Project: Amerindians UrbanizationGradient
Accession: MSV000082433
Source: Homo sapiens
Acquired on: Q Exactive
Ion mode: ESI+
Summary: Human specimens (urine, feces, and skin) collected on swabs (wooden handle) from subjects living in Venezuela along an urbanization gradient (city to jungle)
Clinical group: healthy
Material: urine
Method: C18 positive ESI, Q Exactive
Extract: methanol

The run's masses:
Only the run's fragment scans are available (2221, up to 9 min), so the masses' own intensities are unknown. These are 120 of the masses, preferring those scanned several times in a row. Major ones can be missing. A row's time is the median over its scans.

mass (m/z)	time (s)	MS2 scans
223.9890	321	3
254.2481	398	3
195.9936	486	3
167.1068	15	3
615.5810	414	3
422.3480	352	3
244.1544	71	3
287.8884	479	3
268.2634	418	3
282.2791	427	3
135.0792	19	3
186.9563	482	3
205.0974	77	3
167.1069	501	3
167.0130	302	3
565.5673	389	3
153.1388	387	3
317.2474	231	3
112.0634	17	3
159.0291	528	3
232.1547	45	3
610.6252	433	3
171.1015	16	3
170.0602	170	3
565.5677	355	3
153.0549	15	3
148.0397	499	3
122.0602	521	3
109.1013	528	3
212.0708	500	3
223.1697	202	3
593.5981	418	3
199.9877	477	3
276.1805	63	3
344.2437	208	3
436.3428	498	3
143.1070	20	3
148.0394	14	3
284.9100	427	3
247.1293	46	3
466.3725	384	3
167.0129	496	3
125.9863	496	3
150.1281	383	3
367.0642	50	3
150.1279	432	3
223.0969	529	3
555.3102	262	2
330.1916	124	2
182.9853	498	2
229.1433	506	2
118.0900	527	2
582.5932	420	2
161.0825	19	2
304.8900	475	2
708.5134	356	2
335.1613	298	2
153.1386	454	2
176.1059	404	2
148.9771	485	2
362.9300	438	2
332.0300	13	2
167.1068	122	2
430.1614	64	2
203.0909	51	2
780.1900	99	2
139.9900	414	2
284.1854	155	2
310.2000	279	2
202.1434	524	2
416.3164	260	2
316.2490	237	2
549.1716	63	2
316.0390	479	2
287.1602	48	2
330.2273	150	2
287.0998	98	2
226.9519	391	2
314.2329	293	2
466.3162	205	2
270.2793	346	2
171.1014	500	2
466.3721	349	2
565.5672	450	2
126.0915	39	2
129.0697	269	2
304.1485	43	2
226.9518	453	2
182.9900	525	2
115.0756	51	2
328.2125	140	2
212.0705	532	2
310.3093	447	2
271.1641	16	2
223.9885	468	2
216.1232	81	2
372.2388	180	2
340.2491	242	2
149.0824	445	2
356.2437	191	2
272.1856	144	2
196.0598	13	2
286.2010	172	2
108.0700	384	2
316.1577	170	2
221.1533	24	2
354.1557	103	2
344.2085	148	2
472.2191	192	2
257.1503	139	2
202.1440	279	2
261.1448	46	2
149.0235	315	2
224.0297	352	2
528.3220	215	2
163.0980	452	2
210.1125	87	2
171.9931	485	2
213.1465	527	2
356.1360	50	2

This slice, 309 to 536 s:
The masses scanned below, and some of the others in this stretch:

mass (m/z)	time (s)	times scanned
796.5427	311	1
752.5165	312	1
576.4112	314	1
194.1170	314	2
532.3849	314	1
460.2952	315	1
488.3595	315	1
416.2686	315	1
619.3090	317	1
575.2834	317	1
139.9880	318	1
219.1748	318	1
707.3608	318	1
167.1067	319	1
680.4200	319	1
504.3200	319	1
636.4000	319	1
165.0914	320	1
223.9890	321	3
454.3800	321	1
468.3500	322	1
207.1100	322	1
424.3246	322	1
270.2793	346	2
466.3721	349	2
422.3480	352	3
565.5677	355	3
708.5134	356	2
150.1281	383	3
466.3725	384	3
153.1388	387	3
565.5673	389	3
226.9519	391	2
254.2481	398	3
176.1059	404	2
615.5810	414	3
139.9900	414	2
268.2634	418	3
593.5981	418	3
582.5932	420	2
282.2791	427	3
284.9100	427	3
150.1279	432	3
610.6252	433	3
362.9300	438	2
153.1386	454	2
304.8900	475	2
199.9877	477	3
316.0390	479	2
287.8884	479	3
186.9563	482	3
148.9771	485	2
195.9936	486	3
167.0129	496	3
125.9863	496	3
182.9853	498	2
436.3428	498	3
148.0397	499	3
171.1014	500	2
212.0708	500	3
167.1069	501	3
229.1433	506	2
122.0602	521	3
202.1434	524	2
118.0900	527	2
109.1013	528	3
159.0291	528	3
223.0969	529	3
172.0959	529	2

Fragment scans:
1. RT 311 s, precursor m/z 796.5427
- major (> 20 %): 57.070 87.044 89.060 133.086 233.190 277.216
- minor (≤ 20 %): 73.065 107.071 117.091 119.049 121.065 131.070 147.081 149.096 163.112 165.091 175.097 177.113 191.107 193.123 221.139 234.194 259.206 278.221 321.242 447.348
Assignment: C40H78NO14+; most likely C40H74O14 as [M+NH4]+. No structure assigned. Confidence 0.98.
Ranked candidates for C40H74O14 [M+NH4]+: Triton X-100.13, CC(C)(C)CC(C)(C)c1ccc(OCCOCCOCCOCCOCCOCCOCCOCCOCCOCCOCCOCCOCCO)cc1, p=0.48 | CCCCCCCCc1ccc(OCCOCCOCCOCCOCCOCCOCCOCCOCCOCCOCCOCCOCCO)cc1, p=0.15 | not listed, p=0.37
Assigned peaks: 57.070: C4H9+ | 87.044: C4H7O2+ | 89.060: C4H9O2+ | 121.065: C8H9O+ | 131.070: C6H11O3+ | 133.086: C6H13O3+ | 147.081: C10H11O+ | 149.096: C10H13O+ | 165.091: C10H13O2+ | 175.097: C8H15O4+ | 177.113: C8H17O4+ | 233.190: C16H25O+ | 277.216: C18H29O2+

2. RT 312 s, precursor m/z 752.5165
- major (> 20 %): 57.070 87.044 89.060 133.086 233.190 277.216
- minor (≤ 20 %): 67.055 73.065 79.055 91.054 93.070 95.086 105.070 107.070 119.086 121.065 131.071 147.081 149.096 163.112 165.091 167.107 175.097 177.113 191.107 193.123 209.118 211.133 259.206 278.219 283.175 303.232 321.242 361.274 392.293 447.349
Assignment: C38H74NO13+; most likely C38H70O13 as [M+NH4]+. No structure assigned. Confidence 0.94.
Ranked candidates for C38H70O13 [M+NH4]+: CC(C)(C)CC(C)(C)c1ccc(OCCOCCOCCOCCOCCOCCOCCOCCOCCOCCOCCOCCO)cc1, p=0.48 | CCCCCCCCc1ccc(OCCOCCOCCOCCOCCOCCOCCOCCOCCOCCOCCOCCO)cc1, p=0.09 | not listed, p=0.43
Assigned peaks: 57.070: C4H9+ | 87.044: C4H7O2+ | 89.060: C4H9O2+ | 121.065: C8H9O+ | 131.071: C6H11O3+ | 133.086: C6H13O3+ | 147.081: C10H11O+ | 149.096: C10H13O+ | 165.091: C10H13O2+ | 175.097: C8H15O4+ | 177.113: C8H17O4+ | 233.190: C16H25O+ | 277.216: C18H29O2+ | 321.242: C20H33O3+ | 361.274: C23H37O3+

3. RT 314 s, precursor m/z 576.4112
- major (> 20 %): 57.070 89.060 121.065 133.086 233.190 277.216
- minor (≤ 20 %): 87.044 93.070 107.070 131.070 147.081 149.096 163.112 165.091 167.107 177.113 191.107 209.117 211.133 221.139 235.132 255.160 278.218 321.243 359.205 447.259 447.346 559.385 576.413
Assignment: [M+NH4]+ of C30H54O9; best candidate, uncertain: Anapoe-X-114, CC(C)(C)CC(C)(C)c1ccc(OCCOCCOCCOCCOCCOCCOCCOCCO)cc1. Confidence 0.54.
Ranked candidates for C30H54O9 [M+NH4]+: Anapoe-X-114, CC(C)(C)CC(C)(C)c1ccc(OCCOCCOCCOCCOCCOCCOCCOCCO)cc1, p=0.54 | CCCCCCCCc1ccc(OCCOCCOCCOCCOCCOCCOCCOCCO)cc1, p=0.11 | not listed, p=0.35
Assigned peaks: 57.070: C4H9+ | 87.044: C4H7O2+ | 89.060: C4H9O2+ | 121.065: C8H9O+ | 131.070: C6H11O3+ | 133.086: C6H13O3+ | 147.081: C10H11O+ | 149.096: C10H13O+ | 165.091: C10H13O2+ | 177.113: C8H17O4+ | 209.117: C12H17O3+ | 233.190: C16H25O+ | 277.216: C18H29O2+ | 447.259: C22H39O9+ (C8H19N lost) | 559.385: C30H55O9+ (NH3 lost) | 576.413: C30H58NO9+ (precursor)

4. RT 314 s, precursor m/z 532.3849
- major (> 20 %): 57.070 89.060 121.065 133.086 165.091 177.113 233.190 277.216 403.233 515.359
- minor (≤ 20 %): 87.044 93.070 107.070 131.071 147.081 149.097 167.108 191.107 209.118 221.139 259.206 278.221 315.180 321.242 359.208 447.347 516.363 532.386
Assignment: [M+NH4]+ of C28H50O8, probably CC(C)(C)CC(C)(C)c1ccc(OCCOCCOCCOCCOCCOCCOCCO)cc1. Confidence 0.77.
Ranked candidates for C28H50O8 [M+NH4]+: CC(C)(C)CC(C)(C)c1ccc(OCCOCCOCCOCCOCCOCCOCCO)cc1, p=0.77 | not listed, p=0.23
Assigned peaks: 57.070: C4H9+ | 87.044: C4H7O2+ | 121.065: C8H9O+ | 147.081: C10H11O+ | 149.097: C10H13O+ | 165.091: C10H13O2+ | 209.118: C12H17O3+ | 233.190: C16H25O+ | 277.216: C18H29O2+ | 403.233: C20H35O8+ (C8H19N lost) | 515.359: C28H51O8+ (NH3 lost) | 532.386: C28H54NO8+ (precursor)

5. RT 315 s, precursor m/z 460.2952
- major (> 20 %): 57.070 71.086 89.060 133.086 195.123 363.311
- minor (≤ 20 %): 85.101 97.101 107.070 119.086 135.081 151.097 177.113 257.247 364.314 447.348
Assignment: Likely CCCCCCCCCCCCOCCOCCOCCOCCOS(=O)(=O)O or a close isomer (C20H42O8S, [M+NH4]+). Confidence 0.74.
Assigned peaks: 57.070: C4H9+ | 71.086: C5H11+ | 85.101: C6H13+ | 89.060: C4H9O2+ | 107.070: C4H11O3+ | 119.086: C9H11+ | 133.086: C6H13O3+ | 135.081: C9H11O+ | 151.097: C6H15O4+ | 177.113: C8H17O4+ | 195.123: C8H19O5+ | 363.311: C20H43O5+ (H3NO3S lost)

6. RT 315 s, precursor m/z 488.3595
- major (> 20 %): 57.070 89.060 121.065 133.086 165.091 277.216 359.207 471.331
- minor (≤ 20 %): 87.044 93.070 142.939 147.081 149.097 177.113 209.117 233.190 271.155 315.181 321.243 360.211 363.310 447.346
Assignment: [M+NH4]+ of C26H46O7, probably CC(C)(C)CC(C)(C)c1ccc(OCCOCCOCCOCCOCCOCCO)cc1. Confidence 0.78.
Ranked candidates for C26H46O7 [M+NH4]+: CC(C)(C)CC(C)(C)c1ccc(OCCOCCOCCOCCOCCOCCO)cc1, p=0.78 | not listed, p=0.22
Assigned peaks: 57.070: C4H9+ | 87.044: C4H7O2+ | 93.070: C7H9+ | 121.065: C8H9O+ | 147.081: C10H11O+ | 165.091: C10H13O2+ | 209.117: C12H17O3+ | 233.190: C16H25O+ | 315.181: C16H27O6+ (C10H23NO lost) | 359.207: C18H31O7+ (C8H19N lost) | 471.331: C26H47O7+ (NH3 lost)

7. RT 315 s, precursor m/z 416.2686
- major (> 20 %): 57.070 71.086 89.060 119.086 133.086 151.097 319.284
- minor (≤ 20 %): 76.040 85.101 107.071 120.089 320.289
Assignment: [M+NH4]+ of C18H38O7S; a weak lead is 2-[2-(2-dodecoxyethoxy)ethoxy]ethyl hydrogen sulfate, CCCCCCCCCCCCOCCOCCOCCOS(=O)(=O)O or something close to it. Confidence 0.68.
Assigned peaks: 57.070: C4H9+ | 71.086: C5H11+ | 85.101: C6H13+ | 89.060: C4H9O2+ | 107.071: C4H11O3+ | 119.086: C9H11+ | 133.086: C6H13O3+ | 151.097: C6H15O4+ | 319.284: C18H39O4+ (H3NO3S lost)

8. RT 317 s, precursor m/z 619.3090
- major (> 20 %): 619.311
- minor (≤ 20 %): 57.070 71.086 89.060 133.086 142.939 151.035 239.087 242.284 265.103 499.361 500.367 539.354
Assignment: Precursor loses SO3 to 539.354. By mass alone: 133.086 C6H13O3+, 89.060 C4H9O2+, 71.086 C5H11+. Often a marker: 89.060 (polyethylene glycol unit); isomers are possible.

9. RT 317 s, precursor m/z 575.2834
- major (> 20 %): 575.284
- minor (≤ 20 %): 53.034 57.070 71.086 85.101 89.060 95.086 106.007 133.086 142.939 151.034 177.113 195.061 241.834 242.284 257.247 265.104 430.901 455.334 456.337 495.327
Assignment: By mass alone: 133.086 C6H13O3+, 89.060 C4H9O2+, 85.101 C6H13+, 71.086 C5H11+, 57.070 C4H9+. Often a marker: 133.086 (polyethylene glycol unit), 89.060 (polyethylene glycol unit); isomers are possible.

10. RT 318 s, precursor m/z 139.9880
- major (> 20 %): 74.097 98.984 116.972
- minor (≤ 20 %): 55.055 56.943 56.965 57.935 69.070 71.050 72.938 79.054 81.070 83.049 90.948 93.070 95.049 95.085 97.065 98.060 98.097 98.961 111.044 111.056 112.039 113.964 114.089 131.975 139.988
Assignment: Reads as inorganic or metal-containing ion. A better scan would help confirm this. Confidence 0.78.

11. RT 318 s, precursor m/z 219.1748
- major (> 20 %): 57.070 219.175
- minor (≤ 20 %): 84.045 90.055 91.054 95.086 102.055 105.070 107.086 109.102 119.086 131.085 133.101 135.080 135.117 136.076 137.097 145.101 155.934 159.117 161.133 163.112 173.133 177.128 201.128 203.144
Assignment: C15H23O+; most likely C15H22O as [M+H]+. No structure assigned. Confidence 0.86.
Ranked candidates for C15H22O [M+H]+: 3,5-Di-tert-butylbenzaldehyde, CC(C)(C)c1cc(C=O)cc(C(C)(C)C)c1, p=0.20 | not listed, p=0.80
Assigned peaks: 57.070: C4H9+ (C11H14O lost) | 91.054: C7H7+ (C8H16O lost) | 105.070: C8H9+ (C7H14O lost) | 119.086: C9H11+ (C6H12O lost) | 135.080: C9H11O+ (C6H12 lost) | 135.117: C10H15+ (C5H8O lost) | 137.097: C9H13O+ (C6H10 lost) | 159.117: C12H15+ (C3H8O lost) | 161.133: C12H17+ (C3H6O lost) | 163.112: C11H15O+ (C4H8 lost) | 219.175: C15H23O+ (precursor)

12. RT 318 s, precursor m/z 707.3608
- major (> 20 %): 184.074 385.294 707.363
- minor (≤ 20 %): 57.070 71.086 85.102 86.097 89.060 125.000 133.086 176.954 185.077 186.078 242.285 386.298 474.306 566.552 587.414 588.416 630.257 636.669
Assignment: By mass alone: 89.060 C4H9O2+, 86.097 C5H12N+.

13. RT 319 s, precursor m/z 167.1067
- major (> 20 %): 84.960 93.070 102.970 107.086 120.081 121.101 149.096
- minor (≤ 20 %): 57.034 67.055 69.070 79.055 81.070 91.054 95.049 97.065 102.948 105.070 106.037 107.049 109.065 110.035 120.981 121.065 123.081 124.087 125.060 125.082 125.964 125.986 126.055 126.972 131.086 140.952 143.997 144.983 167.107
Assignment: Precursor loses H2O to 149.096, CH2O2 to 121.101, C2H4O2 to 107.086. By mass alone: 149.096 C10H13O+, 124.087 C6H10N3+, 121.101 C9H13+, 121.065 C8H9O+, 120.081 C8H10N+, 107.086 C8H11+, 107.049 C7H7O+, 105.070 C8H9+, 93.070 C7H9+, 81.070 C6H9+, 79.055 C6H7+, 67.055 C5H7+. Often a marker: 120.081 (phenylalanine immonium); isomers are possible.

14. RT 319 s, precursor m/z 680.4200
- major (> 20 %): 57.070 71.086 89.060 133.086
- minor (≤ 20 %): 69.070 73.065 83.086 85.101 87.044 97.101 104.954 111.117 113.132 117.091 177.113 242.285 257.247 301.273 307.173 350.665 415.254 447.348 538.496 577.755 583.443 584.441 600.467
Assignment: Tentative formulas, best first: C37H62NO8S+, score 0.62. The first would be C37H61NO8S as [M+H]+. Under C37H62NO8S+: fragment formulas: 301.273 C18H37O3+, 257.247 C16H33O2+, 117.091 C6H13O2+, 87.044 C4H7O2+, 85.101 C6H13+, 71.086 C5H11+, 57.070 C4H9+.

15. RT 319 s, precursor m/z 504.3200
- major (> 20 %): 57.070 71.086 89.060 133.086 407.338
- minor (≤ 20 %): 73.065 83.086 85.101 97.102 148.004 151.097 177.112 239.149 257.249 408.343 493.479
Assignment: Likely C12-alkyl-5-ethoxy-sulfate, CCCCCCCCCCCCOCCOCCOCCOCCOCCOS(=O)(=O)O or a close isomer (C22H46O9S, [M+NH4]+). Confidence 0.73.
Assigned peaks: 57.070: C4H9+ | 71.086: C5H11+ | 85.101: C6H13+ | 89.060: C4H9O2+ | 133.086: C6H13O3+ | 177.112: C8H17O4+ | 239.149: C10H23O6+ | 407.338: C22H47O6+ (H3NO3S lost)

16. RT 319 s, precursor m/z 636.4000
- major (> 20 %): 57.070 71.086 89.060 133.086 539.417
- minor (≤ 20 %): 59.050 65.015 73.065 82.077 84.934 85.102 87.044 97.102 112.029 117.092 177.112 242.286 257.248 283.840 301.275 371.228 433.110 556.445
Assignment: C28H62NO12S+; most likely C28H58O12S as [M+NH4]+. No structure assigned. Confidence 0.82.
Ranked candidates for C28H58O12S [M+NH4]+: CCCCCCCCCCCCOCCOCCOCCOCCOCCOCCOCCOCCOS(=O)(=O)O, p=0.50 | not listed, p=0.50
Assigned peaks: 57.070: C4H9+ | 71.086: C5H11+ | 85.102: C6H13+ | 87.044: C4H7O2+ | 89.060: C4H9O2+ | 117.092: C6H13O2+ | 133.086: C6H13O3+ | 177.112: C8H17O4+ | 242.286: C16H36N+ | 257.248: C16H33O2+ | 301.275: C18H37O3+ | 371.228: C16H35O9+ | 539.417: C28H59O9+ (H3NO3S lost)

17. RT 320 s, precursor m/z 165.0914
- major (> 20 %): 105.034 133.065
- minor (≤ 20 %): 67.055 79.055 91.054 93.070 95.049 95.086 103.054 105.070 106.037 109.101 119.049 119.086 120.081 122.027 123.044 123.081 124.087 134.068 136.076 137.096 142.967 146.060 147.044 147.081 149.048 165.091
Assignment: Precursor loses CH4O to 133.065. Tentative formulas, best first: C10H13O2+, score 0.88. Under C10H13O2+: assigned product ions: 137.096 C9H13O+, 133.065 C9H9O+, 119.086 C9H11+, 119.049 C8H7O+, 105.070 C8H9+, 105.034 C7H5O+, 95.049 C6H7O+, 91.054 C7H7+.

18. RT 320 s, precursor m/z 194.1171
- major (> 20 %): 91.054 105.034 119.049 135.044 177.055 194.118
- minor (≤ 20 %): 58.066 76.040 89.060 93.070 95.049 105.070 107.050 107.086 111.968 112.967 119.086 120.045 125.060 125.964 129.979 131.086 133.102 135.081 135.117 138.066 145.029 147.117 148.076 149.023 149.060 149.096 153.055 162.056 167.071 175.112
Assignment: Tentative composition C11H16NO2+. Confidence 0.57.
Assigned peaks: 58.066: C3H8N+ (C8H8O2 lost) | 76.040: C2H6NO2+ (C9H10 lost) | 91.054: C7H7+ (C4H9NO2 lost) | 93.070: C7H9+ (C4H7NO2 lost) | 95.049: C6H7O+ (C5H9NO lost) | 105.034: C7H5O+ (C4H11NO lost) | 105.070: C8H9+ (C3H7NO2 lost) | 107.050: C7H7O+ (C4H9NO lost) | 107.086: C8H11+ (C3H5NO2 lost) | 119.049: C8H7O+ (C3H9NO lost) | 119.086: C9H11+ (C2H5NO2 lost) | 120.045: C7H6NO+ (C4H10O lost) | 125.060: C7H9O2+ (C4H7N lost) | 131.086: C10H11+ (CH5NO2 lost) | 133.102: C10H13+ (CH3NO2 lost) | 135.044: C8H7O2+ (C3H9N lost) | 135.081: C9H11O+ (C2H5NO lost) | 135.117: C10H15+ (CHNO2 lost) | 148.076: C9H10NO+ (C2H6O lost) | 149.060: C9H9O2+ (C2H7N lost) | 149.096: C10H13O+ (CH3NO lost) | 194.118: C11H16NO2+ (precursor)

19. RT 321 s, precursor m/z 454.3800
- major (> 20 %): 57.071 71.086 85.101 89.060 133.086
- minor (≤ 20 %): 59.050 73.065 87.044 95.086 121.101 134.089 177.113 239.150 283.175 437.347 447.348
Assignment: By mass alone: 133.086 C6H13O3+, 89.060 C4H9O2+, 87.044 C4H7O2+, 85.101 C6H13+, 71.086 C5H11+, 57.071 C4H9+. Often a marker: 133.086 (polyethylene glycol unit), 89.060 (polyethylene glycol unit); isomers are possible.

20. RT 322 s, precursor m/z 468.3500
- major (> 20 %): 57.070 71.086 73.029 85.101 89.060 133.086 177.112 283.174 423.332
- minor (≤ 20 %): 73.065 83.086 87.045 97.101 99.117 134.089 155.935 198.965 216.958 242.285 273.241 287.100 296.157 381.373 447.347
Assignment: By mass alone: 133.086 C6H13O3+, 89.060 C4H9O2+, 87.045 C4H7O2+, 85.101 C6H13+, 83.086 C6H11+, 73.029 C3H5O2+, 71.086 C5H11+, 57.070 C4H9+. Often a marker: 133.086 (polyethylene glycol unit), 89.060 (polyethylene glycol unit); isomers are possible.

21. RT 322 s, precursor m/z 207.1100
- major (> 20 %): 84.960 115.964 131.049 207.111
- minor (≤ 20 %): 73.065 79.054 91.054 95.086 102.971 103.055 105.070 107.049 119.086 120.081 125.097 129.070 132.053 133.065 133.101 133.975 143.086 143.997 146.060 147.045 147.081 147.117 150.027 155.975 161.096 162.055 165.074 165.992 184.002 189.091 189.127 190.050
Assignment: Tentative composition C9H16N2NaO2+. Another ion of the same compound would help confirm this. Some main peaks are unassigned, so the spectrum may be mixed.

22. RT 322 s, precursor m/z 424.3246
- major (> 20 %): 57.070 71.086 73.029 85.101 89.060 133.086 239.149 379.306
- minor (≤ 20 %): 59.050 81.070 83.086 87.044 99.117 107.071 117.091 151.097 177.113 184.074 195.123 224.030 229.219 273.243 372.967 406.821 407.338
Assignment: Tentative composition C21H46NO7+. A better scan would help confirm this. Confidence 0.59.
Assigned peaks: 57.070: C4H9+ | 71.086: C5H11+ | 73.029: C3H5O2+ | 83.086: C6H11+ | 85.101: C6H13+ | 89.060: C4H9O2+ | 133.086: C6H13O3+ | 151.097: C6H15O4+ | 177.113: C8H17O4+ | 195.123: C8H19O5+ | 239.149: C10H23O6+ (C11H23NO lost) | 379.306: C20H43O6+ (CH3NO lost)

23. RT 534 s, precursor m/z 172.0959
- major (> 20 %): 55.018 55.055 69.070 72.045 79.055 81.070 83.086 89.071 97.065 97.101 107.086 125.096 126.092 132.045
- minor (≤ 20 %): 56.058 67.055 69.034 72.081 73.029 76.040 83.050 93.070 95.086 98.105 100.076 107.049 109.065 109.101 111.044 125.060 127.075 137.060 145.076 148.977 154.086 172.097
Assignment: C8H14NO3+; most likely C8H13NO3 as [M+H]+. No structure assigned. Confidence 0.77.
Assigned peaks: 55.018: C3H3O+ (C5H11NO2 lost) | 55.055: C4H7+ (C4H7NO3 lost) | 67.055: C5H7+ (C3H7NO3 lost) | 69.034: C4H5O+ (C4H9NO2 lost) | 69.070: C5H9+ (C3H5NO3 lost) | 72.045: C3H6NO+ (C5H8O2 lost) | 72.081: C4H10N+ (C4H4O3 lost) | 73.029: C3H5O2+ (C5H9NO lost) | 76.040: C2H6NO2+ (C6H8O lost) | 79.055: C6H7+ (C2H7NO3 lost) | 81.070: C6H9+ (C2H5NO3 lost) | 83.050: C5H7O+ (C3H7NO2 lost) | 83.086: C6H11+ (C2H3NO3 lost) | 93.070: C7H9+ (CH5NO3 lost) | 95.086: C7H11+ (CH3NO3 lost) | 97.065: C6H9O+ (C2H5NO2 lost) | 97.101: C7H13+ (CHNO3 lost) | 100.076: C5H10NO+ (C3H4O2 lost) | 107.049: C7H7O+ | 109.065: C7H9O+ (CH5NO2 lost) | 111.044: C6H7O2+ (C2H7NO lost) | 125.060: C7H9O2+ (CH5NO lost) | 126.092: C7H12NO+ (CH2O2 lost) | 127.075: C7H11O2+ (CH3NO lost) | 137.060: C8H9O2+ (H2O + NH3 lost) | 154.086: C8H12NO2+ (H2O lost) | 172.097: C8H14NO3+ (precursor)

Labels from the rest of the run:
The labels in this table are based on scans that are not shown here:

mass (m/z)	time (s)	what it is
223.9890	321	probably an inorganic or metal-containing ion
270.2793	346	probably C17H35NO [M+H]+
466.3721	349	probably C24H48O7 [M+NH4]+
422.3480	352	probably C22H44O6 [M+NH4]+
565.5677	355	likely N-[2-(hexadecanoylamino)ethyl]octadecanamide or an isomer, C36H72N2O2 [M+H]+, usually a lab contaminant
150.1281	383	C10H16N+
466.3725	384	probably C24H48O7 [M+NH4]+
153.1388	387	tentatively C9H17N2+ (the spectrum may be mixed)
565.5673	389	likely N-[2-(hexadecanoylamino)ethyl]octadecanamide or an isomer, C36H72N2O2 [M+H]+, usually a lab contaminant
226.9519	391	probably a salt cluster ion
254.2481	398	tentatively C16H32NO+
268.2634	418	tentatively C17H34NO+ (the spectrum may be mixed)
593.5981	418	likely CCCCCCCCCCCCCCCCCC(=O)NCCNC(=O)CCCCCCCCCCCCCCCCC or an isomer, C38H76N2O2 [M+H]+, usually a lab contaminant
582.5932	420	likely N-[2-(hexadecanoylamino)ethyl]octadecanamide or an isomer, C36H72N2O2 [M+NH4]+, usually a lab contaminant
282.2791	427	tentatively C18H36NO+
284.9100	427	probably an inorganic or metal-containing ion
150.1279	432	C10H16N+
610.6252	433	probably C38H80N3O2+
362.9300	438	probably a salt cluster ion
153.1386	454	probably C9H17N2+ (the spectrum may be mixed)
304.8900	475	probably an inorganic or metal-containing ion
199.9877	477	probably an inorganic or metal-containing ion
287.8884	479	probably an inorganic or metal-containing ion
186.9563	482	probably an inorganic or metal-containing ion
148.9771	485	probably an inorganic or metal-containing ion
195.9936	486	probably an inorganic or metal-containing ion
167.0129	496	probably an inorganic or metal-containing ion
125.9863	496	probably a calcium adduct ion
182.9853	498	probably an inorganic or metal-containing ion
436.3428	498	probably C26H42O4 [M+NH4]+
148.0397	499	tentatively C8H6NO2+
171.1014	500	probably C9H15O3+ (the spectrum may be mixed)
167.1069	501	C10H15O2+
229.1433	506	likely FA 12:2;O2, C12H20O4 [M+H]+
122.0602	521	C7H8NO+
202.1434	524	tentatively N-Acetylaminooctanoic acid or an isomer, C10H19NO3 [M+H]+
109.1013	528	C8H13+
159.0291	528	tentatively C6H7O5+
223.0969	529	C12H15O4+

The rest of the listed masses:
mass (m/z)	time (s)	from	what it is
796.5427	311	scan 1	probably C40H74O14 [M+NH4]+, in a PEG-type series, so probably a contaminant
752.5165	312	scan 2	probably C38H70O13 [M+NH4]+, in a PEG-type series, so probably a contaminant
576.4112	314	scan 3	tentatively Anapoe-X-114, C30H54O9 [M+NH4]+, usually a lab contaminant
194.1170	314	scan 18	tentatively C11H16NO2+
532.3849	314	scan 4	likely CC(C)(C)CC(C)(C)c1ccc(OCCOCCOCCOCCOCCOCCOCCO)cc1, C28H50O8 [M+NH4]+, usually a lab contaminant
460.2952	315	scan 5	likely CCCCCCCCCCCCOCCOCCOCCOCCOS(=O)(=O)O or an isomer, C20H42O8S [M+NH4]+, usually a lab contaminant
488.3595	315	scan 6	likely CC(C)(C)CC(C)(C)c1ccc(OCCOCCOCCOCCOCCOCCO)cc1, C26H46O7 [M+NH4]+, usually a lab contaminant
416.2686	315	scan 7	tentatively 2-[2-(2-dodecoxyethoxy)ethoxy]ethyl hydrogen sulfate or an isomer, C18H38O7S [M+NH4]+, usually a lab contaminant
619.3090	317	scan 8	unknown
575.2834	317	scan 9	unknown
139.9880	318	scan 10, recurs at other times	probably an inorganic or metal-containing ion (perhaps background, or a peak's tail)
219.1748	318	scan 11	probably C15H22O [M+H]+
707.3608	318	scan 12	unknown
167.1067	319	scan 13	unknown
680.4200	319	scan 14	unknown
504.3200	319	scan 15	likely C12-alkyl-5-ethoxy-sulfate or an isomer, C22H46O9S [M+NH4]+, usually a lab contaminant
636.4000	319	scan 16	probably C28H58O12S [M+NH4]+
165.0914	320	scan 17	unknown
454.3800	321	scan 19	unknown
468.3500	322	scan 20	unknown
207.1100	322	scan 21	tentatively C9H16N2NaO2+ (the spectrum may be mixed)
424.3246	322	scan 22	tentatively C21H46NO7+
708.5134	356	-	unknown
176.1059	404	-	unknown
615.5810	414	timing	probably [M+Na]+ of the molecule that gives 593.5981 (C38H76N2O2), usually a lab contaminant
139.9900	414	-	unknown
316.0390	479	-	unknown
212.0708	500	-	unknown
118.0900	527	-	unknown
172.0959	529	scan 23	probably C8H13NO3 [M+H]+

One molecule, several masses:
- At 418 s, 2 masses probably come from one molecule, likely CCCCCCCCCCCCCCCCCC(=O)NCCNC(=O)CCCCCCCCCCCCCCCCC or an isomer (C38H76N2O2), usually a lab contaminant: 593.5981 [M+H]+ and 615.5810 [M+Na]+.